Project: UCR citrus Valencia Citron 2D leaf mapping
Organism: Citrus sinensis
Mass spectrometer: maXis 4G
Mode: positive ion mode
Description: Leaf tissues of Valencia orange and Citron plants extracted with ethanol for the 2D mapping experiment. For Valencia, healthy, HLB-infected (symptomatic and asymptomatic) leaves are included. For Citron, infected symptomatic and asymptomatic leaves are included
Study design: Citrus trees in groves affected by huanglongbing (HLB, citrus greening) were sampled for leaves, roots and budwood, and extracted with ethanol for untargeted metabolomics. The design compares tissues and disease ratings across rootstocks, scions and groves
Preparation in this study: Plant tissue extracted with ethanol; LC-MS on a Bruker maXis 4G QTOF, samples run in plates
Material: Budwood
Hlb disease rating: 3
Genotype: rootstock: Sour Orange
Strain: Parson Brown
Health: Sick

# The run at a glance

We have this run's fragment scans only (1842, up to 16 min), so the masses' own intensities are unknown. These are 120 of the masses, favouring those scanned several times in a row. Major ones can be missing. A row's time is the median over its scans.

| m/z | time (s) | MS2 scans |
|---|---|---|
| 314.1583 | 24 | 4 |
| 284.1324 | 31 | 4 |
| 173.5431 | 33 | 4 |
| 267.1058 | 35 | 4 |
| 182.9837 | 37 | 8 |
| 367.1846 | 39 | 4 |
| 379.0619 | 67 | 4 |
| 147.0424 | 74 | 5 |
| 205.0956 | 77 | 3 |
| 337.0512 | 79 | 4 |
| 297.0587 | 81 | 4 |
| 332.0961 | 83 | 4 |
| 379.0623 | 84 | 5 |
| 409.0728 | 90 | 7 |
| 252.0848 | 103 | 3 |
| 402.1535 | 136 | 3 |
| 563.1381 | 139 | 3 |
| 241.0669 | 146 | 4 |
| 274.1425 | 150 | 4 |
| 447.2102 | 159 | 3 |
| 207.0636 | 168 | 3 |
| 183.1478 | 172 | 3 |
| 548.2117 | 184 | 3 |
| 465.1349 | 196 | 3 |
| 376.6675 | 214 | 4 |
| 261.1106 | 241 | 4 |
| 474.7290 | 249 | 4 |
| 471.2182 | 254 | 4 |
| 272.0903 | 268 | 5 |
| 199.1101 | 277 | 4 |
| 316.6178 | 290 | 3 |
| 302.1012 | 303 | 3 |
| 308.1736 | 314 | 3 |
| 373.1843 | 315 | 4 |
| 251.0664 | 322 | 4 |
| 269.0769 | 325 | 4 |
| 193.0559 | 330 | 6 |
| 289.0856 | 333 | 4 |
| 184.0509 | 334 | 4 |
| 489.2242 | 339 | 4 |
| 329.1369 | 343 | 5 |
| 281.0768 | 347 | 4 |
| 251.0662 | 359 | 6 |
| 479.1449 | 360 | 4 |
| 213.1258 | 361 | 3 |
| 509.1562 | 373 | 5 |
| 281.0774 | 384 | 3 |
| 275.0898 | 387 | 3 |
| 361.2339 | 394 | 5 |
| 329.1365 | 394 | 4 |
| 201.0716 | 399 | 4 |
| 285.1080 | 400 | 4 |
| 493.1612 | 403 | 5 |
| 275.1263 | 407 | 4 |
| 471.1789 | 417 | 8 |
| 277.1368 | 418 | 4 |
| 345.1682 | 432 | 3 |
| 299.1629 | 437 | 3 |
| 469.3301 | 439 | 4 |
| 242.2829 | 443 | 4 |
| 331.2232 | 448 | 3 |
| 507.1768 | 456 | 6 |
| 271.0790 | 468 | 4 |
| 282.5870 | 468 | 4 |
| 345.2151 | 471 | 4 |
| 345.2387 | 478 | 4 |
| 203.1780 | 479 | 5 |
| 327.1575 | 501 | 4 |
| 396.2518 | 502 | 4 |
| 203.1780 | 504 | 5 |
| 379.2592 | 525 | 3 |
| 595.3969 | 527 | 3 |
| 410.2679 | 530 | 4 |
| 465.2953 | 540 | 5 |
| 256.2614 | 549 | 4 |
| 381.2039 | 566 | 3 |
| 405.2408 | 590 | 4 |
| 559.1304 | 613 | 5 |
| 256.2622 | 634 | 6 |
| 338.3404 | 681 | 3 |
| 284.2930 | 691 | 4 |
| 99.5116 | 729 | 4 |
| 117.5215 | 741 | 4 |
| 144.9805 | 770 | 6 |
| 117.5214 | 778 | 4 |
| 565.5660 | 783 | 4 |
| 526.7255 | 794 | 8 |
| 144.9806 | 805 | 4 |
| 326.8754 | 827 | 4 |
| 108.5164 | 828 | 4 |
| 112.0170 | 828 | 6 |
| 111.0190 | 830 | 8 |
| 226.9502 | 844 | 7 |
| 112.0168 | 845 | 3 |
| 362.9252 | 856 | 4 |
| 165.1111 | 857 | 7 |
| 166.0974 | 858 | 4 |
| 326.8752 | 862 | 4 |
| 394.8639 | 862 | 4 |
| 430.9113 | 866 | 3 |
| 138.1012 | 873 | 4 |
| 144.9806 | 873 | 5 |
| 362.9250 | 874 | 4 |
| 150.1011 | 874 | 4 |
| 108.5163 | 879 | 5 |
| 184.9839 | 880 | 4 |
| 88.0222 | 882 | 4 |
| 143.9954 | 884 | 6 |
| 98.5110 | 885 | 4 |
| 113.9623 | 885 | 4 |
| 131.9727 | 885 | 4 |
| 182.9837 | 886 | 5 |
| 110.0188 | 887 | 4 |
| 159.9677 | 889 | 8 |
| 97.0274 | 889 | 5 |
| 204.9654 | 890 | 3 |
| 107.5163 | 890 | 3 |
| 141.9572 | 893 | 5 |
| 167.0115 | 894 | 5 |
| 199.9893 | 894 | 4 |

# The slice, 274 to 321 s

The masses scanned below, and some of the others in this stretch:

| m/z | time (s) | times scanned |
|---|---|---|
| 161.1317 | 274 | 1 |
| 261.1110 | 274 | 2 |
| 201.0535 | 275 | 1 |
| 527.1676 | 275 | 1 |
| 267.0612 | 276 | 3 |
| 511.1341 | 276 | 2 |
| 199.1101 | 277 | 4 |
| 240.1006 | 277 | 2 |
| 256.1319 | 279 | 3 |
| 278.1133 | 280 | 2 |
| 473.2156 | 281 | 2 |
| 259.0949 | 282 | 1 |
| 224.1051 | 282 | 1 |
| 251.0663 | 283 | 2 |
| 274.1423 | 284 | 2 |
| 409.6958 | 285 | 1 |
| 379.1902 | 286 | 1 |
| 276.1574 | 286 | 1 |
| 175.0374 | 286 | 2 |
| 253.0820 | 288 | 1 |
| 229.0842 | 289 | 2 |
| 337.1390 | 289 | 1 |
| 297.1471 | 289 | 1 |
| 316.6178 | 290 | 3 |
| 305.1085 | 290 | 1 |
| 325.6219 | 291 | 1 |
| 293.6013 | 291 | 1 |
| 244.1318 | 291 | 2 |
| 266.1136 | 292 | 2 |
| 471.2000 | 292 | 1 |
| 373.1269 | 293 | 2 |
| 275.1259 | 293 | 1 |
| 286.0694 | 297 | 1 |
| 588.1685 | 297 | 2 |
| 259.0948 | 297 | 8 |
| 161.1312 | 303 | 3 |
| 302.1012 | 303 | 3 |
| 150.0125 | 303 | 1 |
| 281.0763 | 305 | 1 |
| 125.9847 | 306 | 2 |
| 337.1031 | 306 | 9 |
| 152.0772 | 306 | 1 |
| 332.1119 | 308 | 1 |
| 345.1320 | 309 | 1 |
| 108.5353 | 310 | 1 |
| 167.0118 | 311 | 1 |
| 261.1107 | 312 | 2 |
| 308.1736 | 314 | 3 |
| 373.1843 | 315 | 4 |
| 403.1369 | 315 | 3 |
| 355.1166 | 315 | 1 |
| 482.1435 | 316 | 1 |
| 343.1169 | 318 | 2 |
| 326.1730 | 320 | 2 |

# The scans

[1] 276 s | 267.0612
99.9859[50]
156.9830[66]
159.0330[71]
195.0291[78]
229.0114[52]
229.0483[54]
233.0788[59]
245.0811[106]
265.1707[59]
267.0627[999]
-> Tentative composition C14H12NaO4+. This ion alone may not settle the call.

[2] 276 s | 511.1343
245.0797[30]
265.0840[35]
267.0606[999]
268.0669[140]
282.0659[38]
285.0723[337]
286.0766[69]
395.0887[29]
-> Tentative composition C28H24NaO8+.

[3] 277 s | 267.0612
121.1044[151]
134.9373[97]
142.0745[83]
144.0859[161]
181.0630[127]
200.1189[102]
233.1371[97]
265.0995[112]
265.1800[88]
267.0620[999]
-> Ion formula C14H12NaO4+; adduct and structure open. This ion alone may not settle the call.

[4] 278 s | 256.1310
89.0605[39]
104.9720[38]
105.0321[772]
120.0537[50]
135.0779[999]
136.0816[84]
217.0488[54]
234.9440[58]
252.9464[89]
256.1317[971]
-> Tentative composition C16H18NO2+. A better scan would help confirm this.
Peak assignments:
- 105.0321 = C7H5O+
- 135.0779 = C9H11O+
- 256.1317 = C16H18NO2+ (precursor)

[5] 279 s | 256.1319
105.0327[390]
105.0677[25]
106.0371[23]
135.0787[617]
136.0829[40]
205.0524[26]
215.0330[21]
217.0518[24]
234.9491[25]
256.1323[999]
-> Ion formula C16H18NO2+; adduct and structure open. A better scan would help confirm this.
Peak assignments:
- 105.0327 = C7H5O+
- 105.0677 = C8H9+
- 135.0787 = C9H11O+
- 256.1323 = C16H18NO2+ (precursor)

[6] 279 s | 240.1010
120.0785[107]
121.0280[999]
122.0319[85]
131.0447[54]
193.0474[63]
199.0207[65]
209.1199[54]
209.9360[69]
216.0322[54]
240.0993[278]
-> No confident formula. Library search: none.

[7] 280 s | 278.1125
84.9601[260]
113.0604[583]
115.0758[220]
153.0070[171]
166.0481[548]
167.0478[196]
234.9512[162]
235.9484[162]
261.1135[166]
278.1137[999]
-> Tentative composition C16H17NNaO2+. This ion alone may not settle the call. Some main peaks are unassigned, so the spectrum may be mixed.

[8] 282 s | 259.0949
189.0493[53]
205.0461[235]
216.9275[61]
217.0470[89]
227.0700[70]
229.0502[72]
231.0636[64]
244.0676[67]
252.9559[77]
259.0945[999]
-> Tentative composition C15H15O4+.

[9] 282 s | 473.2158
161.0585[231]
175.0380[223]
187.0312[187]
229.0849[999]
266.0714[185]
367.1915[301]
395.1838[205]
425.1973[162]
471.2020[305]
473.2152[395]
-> Tentative composition C26H33O8+. A better scan would help confirm this.
Peak assignments:
- 161.0585 = C10H9O2+
- 175.0380 = C10H7O3+
- 229.0849 = C14H13O3+
- 395.1838 = C24H27O5+ loss of C2H6O3
- 473.2152 = C26H33O8+ (precursor)
Possible structures for C26H32O8 [M+H]+ (probability):
- 0.13 CC1(C)OC2CC(=O)OCC23C1CC(O)C1(C)C3CCC2(C)C(c3ccoc3)OC(=O)C3OC321
- 0.06 berkeleyacetal A, COC(=O)C12C(=O)C(C)OC3OC(=O)C(C)(CC4C(C)=C5CC(=O)OC(C)(C)C5=CCC41C)C32
- 0.04 Isoobacunoic acid, CC1(C)OC(CC(=O)O)C2(C)C1CC(=O)C1(C)C2CCC2(C)C(c3ccoc3)OC(=O)C3OC321
- 0.77 not listed

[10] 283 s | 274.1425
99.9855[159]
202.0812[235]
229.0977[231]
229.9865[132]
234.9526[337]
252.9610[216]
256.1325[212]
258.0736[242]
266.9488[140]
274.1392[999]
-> Tentative composition C16H20NO3+. A better scan would help confirm this. Some main peaks are unassigned, so the spectrum may be mixed.

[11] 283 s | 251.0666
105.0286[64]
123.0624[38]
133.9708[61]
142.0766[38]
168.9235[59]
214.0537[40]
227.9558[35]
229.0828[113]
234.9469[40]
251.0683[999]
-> Ion formula C14H12NaO3+; adduct and structure open. This ion alone may not settle the call.

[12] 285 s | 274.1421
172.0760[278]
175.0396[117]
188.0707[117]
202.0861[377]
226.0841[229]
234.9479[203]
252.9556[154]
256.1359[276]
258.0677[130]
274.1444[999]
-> No confident formula. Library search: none.

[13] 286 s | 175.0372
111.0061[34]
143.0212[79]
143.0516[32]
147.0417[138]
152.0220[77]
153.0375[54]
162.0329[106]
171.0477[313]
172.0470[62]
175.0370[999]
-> Ion formula C10H7O3+; adduct and structure open. A better scan would help confirm this.

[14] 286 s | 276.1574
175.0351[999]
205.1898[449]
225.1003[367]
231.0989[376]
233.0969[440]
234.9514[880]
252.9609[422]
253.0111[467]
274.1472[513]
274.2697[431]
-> Precursor loses C2H7N to 231.0989. No confident formula. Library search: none.

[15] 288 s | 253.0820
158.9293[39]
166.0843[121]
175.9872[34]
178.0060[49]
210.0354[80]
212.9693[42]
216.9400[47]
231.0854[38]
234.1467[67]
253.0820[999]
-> Tentative composition C14H14NaO3+. This ion alone may not settle the call.

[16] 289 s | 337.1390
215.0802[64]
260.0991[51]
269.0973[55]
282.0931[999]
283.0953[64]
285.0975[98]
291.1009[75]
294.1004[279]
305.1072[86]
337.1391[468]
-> Tentative composition C19H22NaO4+. This ion alone may not settle the call. Some main peaks are unassigned, so the spectrum may be mixed.

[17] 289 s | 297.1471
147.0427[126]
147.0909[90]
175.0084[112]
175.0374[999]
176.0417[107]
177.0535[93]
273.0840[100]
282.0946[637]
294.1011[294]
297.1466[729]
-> Ion formula C19H21O3+; adduct and structure open. A better scan would help confirm this.

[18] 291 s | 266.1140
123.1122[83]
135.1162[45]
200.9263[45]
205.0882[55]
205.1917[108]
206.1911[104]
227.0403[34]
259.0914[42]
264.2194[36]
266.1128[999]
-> Ion formula C15H17NNaO2+; adduct and structure open. This ion alone may not settle the call.

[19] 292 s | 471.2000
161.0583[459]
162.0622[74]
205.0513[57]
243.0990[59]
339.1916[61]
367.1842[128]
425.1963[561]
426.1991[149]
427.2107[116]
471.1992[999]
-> [M+H]+ of C26H30O8; probably Limonin, CC1(C)OC2CC(=O)OCC23C1CC(=O)C1(C)C3CCC2(C)C(c3ccoc3)OC(=O)C3OC321 or a near isomer.
Peak assignments:
- 161.0583 = C10H9O2+
- 243.0990 = C15H15O3+
- 339.1916 = C22H27O3+
- 367.1842 = C23H27O4+
- 425.1963 = C25H29O6+ loss of CH2O2
- 427.2107 = C25H31O6+ loss of CO2
- 471.1992 = C26H31O8+ (precursor)
Possible structures for C26H30O8 [M+H]+ (probability):
- 0.35 Limonin, CC1(C)OC2CC(=O)OCC23C1CC(=O)C1(C)C3CCC2(C)C(c3ccoc3)OC(=O)C3OC321
- 0.09 CC1(C)OC2CC(=O)OCC23C1CC(=O)C1(C)C3CCC2(C)C(c3ccco3)OC(=O)C3OC321
- 0.06 CC1(O)CC2CC(=O)OCC23C1CC(=O)C1(C)C3CCC2(C)C(c3ccoc3)OC(=O)C3OC321
- 0.04 CC1(C)OC2CC(=O)OCC23C1C(=O)CC1(C)C3CCC2(C)C(c3ccoc3)OC(=O)C3OC321
- 0.46 not listed

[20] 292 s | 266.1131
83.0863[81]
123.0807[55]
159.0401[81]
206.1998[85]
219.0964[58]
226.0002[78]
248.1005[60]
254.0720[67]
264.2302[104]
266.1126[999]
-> Tentative composition C15H17NNaO2+. This ion alone may not settle the call.

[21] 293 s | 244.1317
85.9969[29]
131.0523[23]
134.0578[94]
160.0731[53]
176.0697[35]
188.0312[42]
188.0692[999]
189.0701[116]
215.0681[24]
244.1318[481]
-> Likely formula C15H17NO2 ([M+H]+, ion C15H18NO2+). A better scan would help confirm this.
Peak assignments:
- 134.0578 = C8H8NO+
- 160.0731 = C10H10NO+ loss of C5H8O
- 188.0692 = C11H10NO2+ loss of C4H8
- 244.1318 = C15H18NO2+ (precursor)

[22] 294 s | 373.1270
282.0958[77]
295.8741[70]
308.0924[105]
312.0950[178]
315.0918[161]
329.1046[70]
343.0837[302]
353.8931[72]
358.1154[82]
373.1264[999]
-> Ion formula C20H21O7+; adduct and structure open. A better scan would help confirm this.

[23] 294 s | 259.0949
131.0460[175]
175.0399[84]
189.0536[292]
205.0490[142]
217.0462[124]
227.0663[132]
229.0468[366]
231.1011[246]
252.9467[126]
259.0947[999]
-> Tentative composition C15H15O4+.
Peak assignments:
- 189.0536 = C11H9O3+ loss of C4H6O
- 205.0490 = C11H9O4+ loss of C4H6
- 217.0462 = C12H9O4+ loss of C3H6
- 227.0663 = C14H11O3+ loss of CH4O
- 229.0468 = C13H9O4+ loss of C2H6
- 231.1011 = C14H15O3+ loss of CO
- 259.0947 = C15H15O4+ (precursor)

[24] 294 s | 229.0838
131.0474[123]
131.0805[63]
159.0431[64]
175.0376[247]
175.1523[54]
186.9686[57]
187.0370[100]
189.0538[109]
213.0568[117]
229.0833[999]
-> Ion formula C14H13O3+; adduct and structure open. A better scan would help confirm this.

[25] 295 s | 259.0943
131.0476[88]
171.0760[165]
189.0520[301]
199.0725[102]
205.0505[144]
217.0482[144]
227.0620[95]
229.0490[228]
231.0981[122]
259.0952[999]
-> Ion formula C15H15O4+; adduct and structure open. A better scan would help confirm this.

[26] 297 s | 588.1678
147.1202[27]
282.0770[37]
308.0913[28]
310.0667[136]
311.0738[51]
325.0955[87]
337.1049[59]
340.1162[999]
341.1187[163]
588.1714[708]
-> Likely formula C28H29NO13 ([M+H]+, ion C28H30NO13+).
Peak assignments:
- 310.0667 = C17H12NO5+
- 311.0738 = C14H15O8+
- 337.1049 = C20H17O5+
- 340.1162 = C19H18NO5+
- 588.1714 = C28H30NO13+ (precursor)

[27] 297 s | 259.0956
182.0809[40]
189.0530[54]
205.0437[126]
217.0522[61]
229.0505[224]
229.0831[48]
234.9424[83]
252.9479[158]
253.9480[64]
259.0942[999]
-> Ion formula C15H15O4+; adduct and structure open. A better scan would help confirm this.

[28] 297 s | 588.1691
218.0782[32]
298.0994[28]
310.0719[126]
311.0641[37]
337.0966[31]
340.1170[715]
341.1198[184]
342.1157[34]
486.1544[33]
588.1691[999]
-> Likely formula C28H29NO13 ([M+H]+, ion C28H30NO13+).
Peak assignments:
- 218.0782 = C12H12NO3+
- 310.0719 = C10H16NO10+
- 340.1170 = C19H18NO5+
- 342.1157 = C15H20NO8+
- 588.1691 = C28H30NO13+ (precursor)

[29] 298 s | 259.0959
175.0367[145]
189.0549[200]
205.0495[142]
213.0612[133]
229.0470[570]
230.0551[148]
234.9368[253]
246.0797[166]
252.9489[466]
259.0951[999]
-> Tentative composition C15H15O4+.

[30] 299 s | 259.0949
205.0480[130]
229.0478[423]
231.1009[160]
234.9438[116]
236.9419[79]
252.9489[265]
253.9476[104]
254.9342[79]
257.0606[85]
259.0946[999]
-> Ion formula C15H15O4+; adduct and structure open. A better scan would help confirm this.

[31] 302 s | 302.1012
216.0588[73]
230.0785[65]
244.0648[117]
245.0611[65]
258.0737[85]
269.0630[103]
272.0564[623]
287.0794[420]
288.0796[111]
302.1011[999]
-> Tentative composition C16H16NO5+.

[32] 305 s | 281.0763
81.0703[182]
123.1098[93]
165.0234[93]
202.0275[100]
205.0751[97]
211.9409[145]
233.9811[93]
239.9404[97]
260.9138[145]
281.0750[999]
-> Ion formula C15H14NaO4+; adduct and structure open. This ion alone may not settle the call.

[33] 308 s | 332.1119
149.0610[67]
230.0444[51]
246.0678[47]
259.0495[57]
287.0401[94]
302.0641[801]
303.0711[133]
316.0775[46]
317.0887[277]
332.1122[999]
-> [M+H]+ of C17H17NO6; a weak lead is Citibrasine, COc1c(OC)c(OC)c2c(c1O)c(=O)c1cccc(O)c1n2C or something close to it. Class: Quinolines and derivatives.
Peak assignments:
- 230.0444 = C12H8NO4+
- 302.0641 = C15H12NO6+ loss of C2H6
- 316.0775 = C16H14NO6+ loss of CH4
- 332.1122 = C17H18NO6+ (precursor)
Possible structures for C17H17NO6 [M+H]+ (probability):
- 0.18 Citibrasine, COc1c(OC)c(OC)c2c(c1O)c(=O)c1cccc(O)c1n2C
- 0.82 not listed

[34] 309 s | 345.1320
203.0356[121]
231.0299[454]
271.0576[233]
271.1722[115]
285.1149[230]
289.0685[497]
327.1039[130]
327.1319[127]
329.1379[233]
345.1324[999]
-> Tentative composition C19H21O6+. A better scan would help confirm this.

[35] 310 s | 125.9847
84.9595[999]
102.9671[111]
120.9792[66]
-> Likely calcium adduct ion: CaC3H4NO2+.

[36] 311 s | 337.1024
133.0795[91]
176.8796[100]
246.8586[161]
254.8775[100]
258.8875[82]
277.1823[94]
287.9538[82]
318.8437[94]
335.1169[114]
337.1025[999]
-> Tentative composition C18H18NaO5+. This ion alone may not settle the call.

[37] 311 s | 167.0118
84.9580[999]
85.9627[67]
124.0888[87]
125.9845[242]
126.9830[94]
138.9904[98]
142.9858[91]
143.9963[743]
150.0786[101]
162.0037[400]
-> Likely calcium adduct ion: CaC5H7N2O2+.

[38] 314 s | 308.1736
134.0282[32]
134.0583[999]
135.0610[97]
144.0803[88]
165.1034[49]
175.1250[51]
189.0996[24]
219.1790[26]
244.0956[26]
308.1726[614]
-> Likely formula C19H21N3O ([M+H]+, ion C19H22N3O+). A better scan would help confirm this.
Peak assignments:
- 134.0583 = C8H8NO+
- 144.0803 = C10H10N+
- 308.1726 = C19H22N3O+ (precursor)
Possible structures for C19H21N3O [M+H]+ (probability):
- 0.16 Evodiamide, CNc1ccccc1C(=O)N(C)CCc1c[nH]c2ccccc12
- 0.84 not listed

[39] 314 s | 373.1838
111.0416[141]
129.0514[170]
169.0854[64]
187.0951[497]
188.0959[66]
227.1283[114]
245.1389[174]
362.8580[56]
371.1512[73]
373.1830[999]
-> Ion formula C18H29O8+; adduct and structure open. A better scan would help confirm this.

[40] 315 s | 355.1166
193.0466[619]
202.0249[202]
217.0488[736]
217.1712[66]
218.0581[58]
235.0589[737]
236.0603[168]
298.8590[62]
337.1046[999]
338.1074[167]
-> Likely formula C20H18O6 ([M+H]+, ion C20H19O6+).
Peak assignments:
- 193.0466 = C10H9O4+
- 217.0488 = C12H9O4+
- 235.0589 = C12H11O5+
- 337.1046 = C20H17O5+ loss of H2O

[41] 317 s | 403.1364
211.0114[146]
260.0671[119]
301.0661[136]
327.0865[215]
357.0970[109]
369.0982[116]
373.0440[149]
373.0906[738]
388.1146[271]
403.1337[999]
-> Tentative composition C21H23O8+.

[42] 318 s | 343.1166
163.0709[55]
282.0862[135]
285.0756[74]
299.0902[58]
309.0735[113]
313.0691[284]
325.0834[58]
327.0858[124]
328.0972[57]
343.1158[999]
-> Likely formula C19H18O6 ([M+H]+, ion C19H19O6+).
Peak assignments:
- 285.0756 = C16H13O5+ loss of C3H6O
- 299.0902 = C17H15O5+ loss of C2H4O
- 309.0735 = C18H13O5+
- 313.0691 = C17H13O6+ loss of C2H6
- 327.0858 = C18H15O6+ loss of CH4
- 343.1158 = C19H19O6+ (precursor)

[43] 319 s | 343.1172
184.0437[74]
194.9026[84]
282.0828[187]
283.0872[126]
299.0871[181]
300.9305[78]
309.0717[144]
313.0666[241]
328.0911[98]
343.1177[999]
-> Likely formula C19H18O6 ([M+H]+, ion C19H19O6+).

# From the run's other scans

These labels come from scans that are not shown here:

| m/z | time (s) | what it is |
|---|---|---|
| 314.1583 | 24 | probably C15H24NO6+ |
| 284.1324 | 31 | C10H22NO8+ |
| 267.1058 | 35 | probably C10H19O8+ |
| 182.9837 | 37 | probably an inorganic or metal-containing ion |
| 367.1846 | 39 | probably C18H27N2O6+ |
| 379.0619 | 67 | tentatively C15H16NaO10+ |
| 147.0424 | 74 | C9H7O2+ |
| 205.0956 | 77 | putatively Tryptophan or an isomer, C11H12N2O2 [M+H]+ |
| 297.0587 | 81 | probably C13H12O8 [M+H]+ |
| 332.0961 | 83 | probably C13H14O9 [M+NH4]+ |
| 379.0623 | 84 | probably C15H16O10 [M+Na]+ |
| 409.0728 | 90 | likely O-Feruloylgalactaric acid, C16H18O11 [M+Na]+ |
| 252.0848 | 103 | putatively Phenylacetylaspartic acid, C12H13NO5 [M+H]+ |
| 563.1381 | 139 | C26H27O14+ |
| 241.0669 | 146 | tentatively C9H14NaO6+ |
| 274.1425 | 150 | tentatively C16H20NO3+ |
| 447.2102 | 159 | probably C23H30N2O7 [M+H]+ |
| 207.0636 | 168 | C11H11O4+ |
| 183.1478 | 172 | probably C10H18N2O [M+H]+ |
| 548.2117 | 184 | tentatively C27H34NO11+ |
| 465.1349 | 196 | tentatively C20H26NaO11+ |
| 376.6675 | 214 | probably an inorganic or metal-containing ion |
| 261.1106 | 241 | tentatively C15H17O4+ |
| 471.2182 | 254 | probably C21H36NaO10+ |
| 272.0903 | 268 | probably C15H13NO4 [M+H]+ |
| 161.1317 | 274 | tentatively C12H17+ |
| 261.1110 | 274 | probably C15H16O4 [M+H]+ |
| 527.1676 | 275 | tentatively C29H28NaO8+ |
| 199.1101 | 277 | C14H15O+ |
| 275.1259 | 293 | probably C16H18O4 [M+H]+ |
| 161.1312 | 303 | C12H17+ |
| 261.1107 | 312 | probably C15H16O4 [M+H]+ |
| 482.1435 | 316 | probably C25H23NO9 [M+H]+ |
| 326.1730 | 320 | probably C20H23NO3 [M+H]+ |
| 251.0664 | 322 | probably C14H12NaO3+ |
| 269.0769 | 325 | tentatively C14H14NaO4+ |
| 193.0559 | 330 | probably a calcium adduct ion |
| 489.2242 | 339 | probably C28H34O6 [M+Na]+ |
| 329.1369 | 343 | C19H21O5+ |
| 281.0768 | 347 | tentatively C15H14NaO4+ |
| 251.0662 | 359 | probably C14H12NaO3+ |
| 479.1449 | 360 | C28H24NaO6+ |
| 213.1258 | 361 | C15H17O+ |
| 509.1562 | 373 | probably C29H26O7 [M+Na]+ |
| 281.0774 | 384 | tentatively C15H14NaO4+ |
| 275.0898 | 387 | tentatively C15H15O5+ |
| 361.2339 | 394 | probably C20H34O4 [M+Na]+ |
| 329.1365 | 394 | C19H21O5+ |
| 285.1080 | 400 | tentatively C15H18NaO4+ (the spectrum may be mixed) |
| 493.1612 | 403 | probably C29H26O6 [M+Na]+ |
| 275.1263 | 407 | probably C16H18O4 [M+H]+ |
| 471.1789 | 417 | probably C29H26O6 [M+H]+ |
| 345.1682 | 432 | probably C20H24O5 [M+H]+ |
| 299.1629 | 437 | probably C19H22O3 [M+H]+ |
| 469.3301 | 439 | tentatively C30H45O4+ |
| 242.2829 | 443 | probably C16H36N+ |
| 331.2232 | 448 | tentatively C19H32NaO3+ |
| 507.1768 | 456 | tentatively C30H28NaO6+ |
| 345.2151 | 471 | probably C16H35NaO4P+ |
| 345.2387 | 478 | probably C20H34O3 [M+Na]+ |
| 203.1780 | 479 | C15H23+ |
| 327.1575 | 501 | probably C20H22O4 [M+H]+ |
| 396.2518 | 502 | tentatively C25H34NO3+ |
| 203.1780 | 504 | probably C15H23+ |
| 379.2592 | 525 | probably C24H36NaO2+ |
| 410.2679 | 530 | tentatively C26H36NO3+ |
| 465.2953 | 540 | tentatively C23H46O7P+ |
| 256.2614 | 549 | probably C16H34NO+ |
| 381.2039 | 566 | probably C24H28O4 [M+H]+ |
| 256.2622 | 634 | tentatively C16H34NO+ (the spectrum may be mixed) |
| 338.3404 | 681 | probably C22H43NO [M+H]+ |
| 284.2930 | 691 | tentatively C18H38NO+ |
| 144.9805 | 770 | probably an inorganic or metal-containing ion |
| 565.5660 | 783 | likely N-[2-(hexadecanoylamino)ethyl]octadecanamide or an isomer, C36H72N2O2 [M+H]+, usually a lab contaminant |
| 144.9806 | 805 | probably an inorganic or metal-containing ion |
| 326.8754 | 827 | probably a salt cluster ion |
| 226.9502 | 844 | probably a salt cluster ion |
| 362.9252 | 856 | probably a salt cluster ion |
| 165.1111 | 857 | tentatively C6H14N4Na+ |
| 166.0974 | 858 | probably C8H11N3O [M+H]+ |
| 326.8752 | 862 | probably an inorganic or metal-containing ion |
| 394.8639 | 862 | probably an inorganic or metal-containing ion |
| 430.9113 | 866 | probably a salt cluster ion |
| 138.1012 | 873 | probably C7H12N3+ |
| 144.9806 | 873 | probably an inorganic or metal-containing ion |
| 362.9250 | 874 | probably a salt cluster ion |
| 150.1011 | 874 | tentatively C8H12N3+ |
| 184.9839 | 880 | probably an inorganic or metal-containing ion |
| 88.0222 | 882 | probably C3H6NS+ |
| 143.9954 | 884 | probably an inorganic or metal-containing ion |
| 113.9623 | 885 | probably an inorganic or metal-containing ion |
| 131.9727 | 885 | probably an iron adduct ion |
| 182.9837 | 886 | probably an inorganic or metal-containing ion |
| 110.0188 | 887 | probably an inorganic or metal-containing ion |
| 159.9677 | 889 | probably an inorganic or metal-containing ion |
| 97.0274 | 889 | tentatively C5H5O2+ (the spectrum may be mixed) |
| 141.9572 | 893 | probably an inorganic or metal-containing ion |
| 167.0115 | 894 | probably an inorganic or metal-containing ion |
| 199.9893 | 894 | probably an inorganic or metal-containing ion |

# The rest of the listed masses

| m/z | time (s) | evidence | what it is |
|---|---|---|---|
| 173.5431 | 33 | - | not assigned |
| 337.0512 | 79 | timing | probably [M+Na]+ of the molecule that gives 332.0961 (C13H14O9) |
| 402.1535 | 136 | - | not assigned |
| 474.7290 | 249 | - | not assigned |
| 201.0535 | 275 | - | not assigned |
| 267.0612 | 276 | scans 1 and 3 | tentatively C14H12NaO4+ |
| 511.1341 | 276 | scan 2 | tentatively C28H24NaO8+ |
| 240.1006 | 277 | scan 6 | not assigned |
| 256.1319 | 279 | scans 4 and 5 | tentatively C16H18NO2+ |
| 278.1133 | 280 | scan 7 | tentatively C16H17NNaO2+ (the spectrum may be mixed) |
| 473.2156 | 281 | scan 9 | tentatively C26H33O8+ |
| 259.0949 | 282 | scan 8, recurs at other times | tentatively C15H15O4+ (perhaps background, or a peak's tail) |
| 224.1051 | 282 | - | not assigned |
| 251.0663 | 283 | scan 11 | probably C14H12NaO3+ |
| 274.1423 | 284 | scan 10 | tentatively C16H20NO3+ (the spectrum may be mixed) |
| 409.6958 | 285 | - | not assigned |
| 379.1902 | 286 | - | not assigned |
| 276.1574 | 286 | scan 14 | not assigned |
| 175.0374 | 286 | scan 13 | probably C10H7O3+ |
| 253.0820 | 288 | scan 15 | tentatively C14H14NaO3+ |
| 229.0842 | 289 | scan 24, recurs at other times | probably C14H13O3+ (perhaps background, or a peak's tail) |
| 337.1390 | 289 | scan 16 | tentatively C19H22NaO4+ (the spectrum may be mixed) |
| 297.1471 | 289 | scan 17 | probably C19H21O3+ |
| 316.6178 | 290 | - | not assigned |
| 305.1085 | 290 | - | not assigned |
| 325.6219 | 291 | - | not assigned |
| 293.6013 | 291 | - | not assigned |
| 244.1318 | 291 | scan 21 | probably C15H17NO2 [M+H]+ |
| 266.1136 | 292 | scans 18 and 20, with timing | probably [M+Na]+ of the molecule that gives 244.1318 (C15H17NO2) |
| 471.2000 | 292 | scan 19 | likely Limonin or an isomer, C26H30O8 [M+H]+ |
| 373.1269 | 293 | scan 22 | probably C20H21O7+ |
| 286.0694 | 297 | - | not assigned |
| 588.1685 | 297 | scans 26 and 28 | probably C28H29NO13 [M+H]+ |
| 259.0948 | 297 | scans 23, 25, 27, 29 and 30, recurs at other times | tentatively C15H15O4+ (perhaps background, or a peak's tail) |
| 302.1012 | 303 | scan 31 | tentatively C16H16NO5+ |
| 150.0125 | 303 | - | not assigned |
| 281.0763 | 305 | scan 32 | probably C15H14NaO4+ |
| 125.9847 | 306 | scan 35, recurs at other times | probably a calcium adduct ion (perhaps background, or a peak's tail) |
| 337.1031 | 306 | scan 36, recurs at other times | tentatively C18H18NaO5+ (perhaps background, or a peak's tail) |
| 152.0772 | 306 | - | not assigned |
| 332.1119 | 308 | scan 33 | tentatively Citibrasine or an isomer, C17H17NO6 [M+H]+ |
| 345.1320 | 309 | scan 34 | tentatively C19H21O6+ |
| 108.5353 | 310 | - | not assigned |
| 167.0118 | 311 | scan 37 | probably a calcium adduct ion |
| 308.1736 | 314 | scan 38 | probably C19H21N3O [M+H]+ |
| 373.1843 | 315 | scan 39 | probably C18H29O8+ |
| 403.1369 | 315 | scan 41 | tentatively C21H23O8+ |
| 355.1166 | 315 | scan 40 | probably C20H18O6 [M+H]+ |
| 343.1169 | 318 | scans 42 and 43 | probably C19H18O6 [M+H]+ |
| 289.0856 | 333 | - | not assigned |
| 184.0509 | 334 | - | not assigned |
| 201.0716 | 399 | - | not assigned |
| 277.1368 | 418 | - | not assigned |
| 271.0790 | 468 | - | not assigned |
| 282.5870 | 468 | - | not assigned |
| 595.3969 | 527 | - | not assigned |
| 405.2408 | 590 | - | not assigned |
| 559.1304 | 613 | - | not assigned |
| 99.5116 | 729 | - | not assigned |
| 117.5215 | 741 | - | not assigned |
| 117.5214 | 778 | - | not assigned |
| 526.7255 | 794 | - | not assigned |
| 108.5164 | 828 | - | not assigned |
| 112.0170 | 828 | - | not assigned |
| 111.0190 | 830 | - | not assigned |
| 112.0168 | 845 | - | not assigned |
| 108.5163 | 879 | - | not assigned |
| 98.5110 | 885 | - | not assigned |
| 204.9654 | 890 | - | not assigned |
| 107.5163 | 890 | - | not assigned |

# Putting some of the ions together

- At 83 s, 2 masses probably come from one molecule, C13H14O9: 332.0961 [M+NH4]+ and 337.0512 [M+Na]+.
- At 291 s, 2 masses probably come from one molecule, C15H17NO2: 244.1318 [M+H]+ and 266.1136 [M+Na]+.